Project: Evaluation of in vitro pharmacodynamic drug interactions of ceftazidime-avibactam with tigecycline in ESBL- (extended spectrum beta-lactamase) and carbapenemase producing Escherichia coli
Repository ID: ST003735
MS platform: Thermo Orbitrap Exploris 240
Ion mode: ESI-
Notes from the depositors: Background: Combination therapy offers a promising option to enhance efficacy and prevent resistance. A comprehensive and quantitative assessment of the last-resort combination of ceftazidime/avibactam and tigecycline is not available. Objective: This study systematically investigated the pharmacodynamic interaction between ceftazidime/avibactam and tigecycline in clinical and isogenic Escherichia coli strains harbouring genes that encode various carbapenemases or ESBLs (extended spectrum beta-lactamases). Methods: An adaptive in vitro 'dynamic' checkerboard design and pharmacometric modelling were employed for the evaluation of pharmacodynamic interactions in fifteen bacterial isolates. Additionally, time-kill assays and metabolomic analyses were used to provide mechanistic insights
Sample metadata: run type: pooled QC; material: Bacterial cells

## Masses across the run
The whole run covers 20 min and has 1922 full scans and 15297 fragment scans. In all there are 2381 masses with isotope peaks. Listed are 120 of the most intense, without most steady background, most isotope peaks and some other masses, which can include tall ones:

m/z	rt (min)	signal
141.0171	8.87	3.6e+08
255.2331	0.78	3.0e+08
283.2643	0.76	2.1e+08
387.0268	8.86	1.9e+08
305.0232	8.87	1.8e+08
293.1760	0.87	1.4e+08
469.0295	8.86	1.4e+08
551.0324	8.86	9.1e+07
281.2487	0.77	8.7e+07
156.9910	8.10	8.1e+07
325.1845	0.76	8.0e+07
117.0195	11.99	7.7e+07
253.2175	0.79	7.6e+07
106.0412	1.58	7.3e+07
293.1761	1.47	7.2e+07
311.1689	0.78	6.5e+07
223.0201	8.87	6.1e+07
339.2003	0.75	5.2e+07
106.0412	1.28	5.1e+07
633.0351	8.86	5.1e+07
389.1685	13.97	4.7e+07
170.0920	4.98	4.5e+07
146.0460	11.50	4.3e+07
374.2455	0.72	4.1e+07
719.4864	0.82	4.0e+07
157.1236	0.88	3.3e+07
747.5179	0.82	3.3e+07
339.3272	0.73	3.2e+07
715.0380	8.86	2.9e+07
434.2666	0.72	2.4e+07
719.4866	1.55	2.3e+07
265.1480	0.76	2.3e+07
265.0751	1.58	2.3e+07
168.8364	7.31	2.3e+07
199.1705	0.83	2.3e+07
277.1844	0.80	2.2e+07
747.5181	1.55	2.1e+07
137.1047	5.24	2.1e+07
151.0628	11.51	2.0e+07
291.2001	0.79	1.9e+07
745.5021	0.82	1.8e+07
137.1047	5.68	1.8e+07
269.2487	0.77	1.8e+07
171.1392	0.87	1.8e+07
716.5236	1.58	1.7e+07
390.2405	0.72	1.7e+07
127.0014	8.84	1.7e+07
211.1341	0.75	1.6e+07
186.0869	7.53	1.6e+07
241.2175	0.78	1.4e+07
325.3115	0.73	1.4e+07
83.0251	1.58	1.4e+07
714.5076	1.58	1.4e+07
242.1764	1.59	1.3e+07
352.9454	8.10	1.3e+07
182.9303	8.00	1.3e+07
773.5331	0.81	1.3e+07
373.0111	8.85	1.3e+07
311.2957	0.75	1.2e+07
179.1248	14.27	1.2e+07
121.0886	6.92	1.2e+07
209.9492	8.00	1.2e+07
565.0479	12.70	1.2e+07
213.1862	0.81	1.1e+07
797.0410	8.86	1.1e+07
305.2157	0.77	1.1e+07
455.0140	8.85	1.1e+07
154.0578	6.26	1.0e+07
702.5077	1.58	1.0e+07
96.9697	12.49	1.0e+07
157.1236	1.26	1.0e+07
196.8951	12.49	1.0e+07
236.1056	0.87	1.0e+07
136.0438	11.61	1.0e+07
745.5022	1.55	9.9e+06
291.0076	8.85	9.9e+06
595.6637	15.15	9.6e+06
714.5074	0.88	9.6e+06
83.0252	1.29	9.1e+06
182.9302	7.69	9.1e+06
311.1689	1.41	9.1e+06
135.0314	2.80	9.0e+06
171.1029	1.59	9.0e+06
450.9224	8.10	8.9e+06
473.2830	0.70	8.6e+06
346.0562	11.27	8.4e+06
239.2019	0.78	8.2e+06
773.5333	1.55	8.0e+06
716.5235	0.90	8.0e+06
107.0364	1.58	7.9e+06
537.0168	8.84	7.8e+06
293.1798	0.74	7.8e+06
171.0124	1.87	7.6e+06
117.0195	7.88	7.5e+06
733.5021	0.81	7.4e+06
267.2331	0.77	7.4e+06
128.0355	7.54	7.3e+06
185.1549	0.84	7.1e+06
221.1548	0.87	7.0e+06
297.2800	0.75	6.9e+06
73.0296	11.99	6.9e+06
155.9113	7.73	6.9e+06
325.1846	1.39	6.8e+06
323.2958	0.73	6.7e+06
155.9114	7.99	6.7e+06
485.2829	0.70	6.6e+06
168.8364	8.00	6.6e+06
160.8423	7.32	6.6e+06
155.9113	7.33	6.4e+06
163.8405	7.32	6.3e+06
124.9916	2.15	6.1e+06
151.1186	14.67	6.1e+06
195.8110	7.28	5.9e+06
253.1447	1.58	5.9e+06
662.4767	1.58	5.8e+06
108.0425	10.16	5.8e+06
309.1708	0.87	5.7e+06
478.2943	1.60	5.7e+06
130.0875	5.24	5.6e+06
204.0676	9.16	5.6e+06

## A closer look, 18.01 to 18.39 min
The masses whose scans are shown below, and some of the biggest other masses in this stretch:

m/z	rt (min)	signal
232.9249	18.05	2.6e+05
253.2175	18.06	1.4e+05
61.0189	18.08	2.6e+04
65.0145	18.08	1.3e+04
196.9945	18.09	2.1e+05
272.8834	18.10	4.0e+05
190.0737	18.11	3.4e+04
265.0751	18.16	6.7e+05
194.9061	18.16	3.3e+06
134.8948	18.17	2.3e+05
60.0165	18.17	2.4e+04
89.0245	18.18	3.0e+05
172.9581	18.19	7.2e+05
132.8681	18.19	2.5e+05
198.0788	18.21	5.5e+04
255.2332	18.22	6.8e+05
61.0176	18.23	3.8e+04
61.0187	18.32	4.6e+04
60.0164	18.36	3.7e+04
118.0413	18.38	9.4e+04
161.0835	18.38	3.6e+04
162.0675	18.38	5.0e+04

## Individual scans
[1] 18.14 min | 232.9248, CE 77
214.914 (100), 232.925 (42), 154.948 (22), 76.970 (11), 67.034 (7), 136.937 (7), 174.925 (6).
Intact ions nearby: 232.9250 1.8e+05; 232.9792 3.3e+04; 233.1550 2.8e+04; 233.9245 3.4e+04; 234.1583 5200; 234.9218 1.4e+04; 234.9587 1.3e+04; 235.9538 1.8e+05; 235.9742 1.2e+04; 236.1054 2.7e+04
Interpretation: Likely inorganic or metal-containing ion. Confidence 0.80.

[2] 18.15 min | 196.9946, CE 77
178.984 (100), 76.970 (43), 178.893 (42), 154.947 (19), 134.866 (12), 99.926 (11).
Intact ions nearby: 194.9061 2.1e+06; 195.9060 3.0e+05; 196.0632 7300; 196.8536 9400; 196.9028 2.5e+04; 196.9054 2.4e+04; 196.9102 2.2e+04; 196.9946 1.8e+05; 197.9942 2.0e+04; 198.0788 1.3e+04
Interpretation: Likely inorganic or metal-containing ion. Confidence 0.80.

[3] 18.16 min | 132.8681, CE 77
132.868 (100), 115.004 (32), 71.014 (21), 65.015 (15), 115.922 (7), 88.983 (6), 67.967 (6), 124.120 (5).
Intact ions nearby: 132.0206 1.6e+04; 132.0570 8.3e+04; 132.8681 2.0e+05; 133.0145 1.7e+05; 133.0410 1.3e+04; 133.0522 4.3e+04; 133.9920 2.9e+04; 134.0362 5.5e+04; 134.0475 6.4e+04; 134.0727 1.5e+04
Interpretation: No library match. No formula scored well. The spectrum may be mixed.

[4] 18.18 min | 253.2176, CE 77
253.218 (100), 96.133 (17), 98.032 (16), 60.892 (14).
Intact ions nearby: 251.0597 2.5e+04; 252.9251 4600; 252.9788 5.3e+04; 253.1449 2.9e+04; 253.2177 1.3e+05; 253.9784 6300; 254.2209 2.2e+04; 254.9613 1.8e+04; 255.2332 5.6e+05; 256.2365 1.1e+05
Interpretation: Composition C16H29O2-; not identified further.

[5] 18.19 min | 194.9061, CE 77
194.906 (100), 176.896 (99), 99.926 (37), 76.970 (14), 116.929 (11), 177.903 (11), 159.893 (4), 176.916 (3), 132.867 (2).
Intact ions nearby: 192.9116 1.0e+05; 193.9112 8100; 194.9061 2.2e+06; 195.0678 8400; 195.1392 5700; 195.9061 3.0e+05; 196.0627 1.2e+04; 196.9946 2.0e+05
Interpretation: Likely inorganic or metal-containing ion. Confidence 0.80.

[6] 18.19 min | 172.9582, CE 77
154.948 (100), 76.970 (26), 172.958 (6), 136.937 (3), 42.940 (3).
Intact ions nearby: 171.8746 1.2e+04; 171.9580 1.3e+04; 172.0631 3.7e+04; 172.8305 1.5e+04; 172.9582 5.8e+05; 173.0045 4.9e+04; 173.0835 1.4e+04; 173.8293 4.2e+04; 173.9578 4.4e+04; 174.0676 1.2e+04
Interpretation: Tentative composition C2H5O5S2-. This scan alone may not settle the call. Confidence 0.77.
Assigned peaks:
- 172.958 = C2H5O5S2- precursor
- 154.948 = C2H3O4S2-
- 76.970 = CHO2S-

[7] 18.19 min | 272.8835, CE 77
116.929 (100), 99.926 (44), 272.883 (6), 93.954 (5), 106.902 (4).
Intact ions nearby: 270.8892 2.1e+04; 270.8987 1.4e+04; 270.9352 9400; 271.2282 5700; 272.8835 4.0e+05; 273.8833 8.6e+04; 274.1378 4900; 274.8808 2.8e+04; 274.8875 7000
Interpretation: Likely inorganic or metal-containing ion. Confidence 0.65.

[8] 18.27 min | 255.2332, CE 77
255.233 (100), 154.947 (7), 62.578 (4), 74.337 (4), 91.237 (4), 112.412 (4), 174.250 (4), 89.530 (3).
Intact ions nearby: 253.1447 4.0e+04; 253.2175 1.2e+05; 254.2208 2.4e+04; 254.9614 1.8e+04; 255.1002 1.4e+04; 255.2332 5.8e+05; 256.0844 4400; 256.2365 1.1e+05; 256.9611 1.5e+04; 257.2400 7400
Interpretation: Composition C16H31O2-; not identified further. This scan alone may not settle the call.

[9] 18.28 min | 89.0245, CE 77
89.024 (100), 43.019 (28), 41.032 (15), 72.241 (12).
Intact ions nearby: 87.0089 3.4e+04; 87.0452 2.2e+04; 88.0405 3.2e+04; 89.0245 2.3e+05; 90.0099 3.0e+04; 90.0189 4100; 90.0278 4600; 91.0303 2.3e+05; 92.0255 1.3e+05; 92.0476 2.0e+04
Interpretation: Composition C3H5O3-; not identified further. This scan alone may not settle the call. Confidence 0.98.
Assigned peaks:
- 89.024 = C3H5O3- precursor
- 43.019 = C2H3O-

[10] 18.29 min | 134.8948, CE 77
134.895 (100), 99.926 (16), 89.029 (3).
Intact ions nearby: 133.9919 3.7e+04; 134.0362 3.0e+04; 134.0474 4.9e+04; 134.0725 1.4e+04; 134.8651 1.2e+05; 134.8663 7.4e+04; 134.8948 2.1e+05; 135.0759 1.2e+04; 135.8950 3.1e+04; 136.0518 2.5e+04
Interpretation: Likely inorganic or metal-containing ion. This scan alone may not settle the call. Confidence 0.78. The spectrum may be mixed.

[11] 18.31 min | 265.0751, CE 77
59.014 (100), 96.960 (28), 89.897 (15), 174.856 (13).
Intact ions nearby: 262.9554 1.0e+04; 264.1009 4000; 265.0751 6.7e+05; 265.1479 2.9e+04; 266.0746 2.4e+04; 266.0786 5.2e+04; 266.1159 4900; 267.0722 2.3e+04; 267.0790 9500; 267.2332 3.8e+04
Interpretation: C10H17O6S-; most likely C10H18O6S as [M-H]-. No structure assigned. Confidence 0.71.
Assigned peaks:
- 96.960 = HO4S-
- 59.014 = C2H3O2-

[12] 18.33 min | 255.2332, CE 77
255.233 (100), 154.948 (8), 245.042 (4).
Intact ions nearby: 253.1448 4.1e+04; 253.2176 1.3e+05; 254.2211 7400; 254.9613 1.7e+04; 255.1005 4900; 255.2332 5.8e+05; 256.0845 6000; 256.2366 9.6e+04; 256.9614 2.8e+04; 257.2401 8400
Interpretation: Composition C16H31O2-; not identified further. This scan alone may not settle the call.

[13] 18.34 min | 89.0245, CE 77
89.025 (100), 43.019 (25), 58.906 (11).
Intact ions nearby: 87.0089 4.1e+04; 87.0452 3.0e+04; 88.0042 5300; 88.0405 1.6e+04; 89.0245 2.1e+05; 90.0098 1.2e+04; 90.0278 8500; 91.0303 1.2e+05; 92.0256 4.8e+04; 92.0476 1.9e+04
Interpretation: Composition C3H5O3-; not identified further. This scan alone may not settle the call. Confidence 0.98.
Assigned peaks:
- 89.025 = C3H5O3- precursor
- 43.019 = C2H3O-

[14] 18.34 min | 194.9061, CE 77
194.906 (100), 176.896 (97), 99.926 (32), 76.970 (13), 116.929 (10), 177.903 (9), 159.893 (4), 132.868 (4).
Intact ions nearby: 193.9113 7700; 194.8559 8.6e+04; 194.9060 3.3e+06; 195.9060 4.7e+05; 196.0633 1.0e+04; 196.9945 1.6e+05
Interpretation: Likely inorganic or metal-containing ion. Confidence 0.80.

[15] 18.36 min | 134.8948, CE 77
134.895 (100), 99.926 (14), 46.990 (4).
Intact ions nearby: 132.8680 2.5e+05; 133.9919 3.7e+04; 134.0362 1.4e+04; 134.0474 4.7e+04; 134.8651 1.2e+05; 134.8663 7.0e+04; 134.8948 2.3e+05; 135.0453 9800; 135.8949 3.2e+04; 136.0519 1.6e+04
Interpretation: Likely inorganic or metal-containing ion. This scan alone may not settle the call. Confidence 0.78. The spectrum may be mixed.

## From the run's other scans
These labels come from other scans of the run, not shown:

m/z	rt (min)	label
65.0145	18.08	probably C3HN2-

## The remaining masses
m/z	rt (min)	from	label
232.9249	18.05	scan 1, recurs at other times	probably an inorganic or metal-containing ion (perhaps background, or a peak's tail)
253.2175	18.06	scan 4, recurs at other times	probably C16H29O2- (perhaps background, or a peak's tail)
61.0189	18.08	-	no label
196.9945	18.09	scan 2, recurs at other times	probably an inorganic or metal-containing ion (perhaps background, or a peak's tail)
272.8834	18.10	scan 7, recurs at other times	probably an inorganic or metal-containing ion (perhaps background, or a peak's tail)
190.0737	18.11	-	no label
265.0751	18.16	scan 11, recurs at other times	probably C10H18O6S [M-H]- (perhaps background, or a peak's tail)
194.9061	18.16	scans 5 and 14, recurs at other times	probably an inorganic or metal-containing ion (perhaps background, or a peak's tail)
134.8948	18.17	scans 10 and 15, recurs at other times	probably an inorganic or metal-containing ion (perhaps background, or a peak's tail)
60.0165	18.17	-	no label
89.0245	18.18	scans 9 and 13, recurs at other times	probably C3H5O3- (perhaps background, or a peak's tail)
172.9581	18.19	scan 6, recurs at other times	tentatively C2H5O5S2- (perhaps background, or a peak's tail)
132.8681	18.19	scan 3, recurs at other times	no label (perhaps background, or a peak's tail)
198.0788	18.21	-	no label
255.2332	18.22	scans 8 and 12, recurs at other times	probably C16H31O2- (perhaps background, or a peak's tail)
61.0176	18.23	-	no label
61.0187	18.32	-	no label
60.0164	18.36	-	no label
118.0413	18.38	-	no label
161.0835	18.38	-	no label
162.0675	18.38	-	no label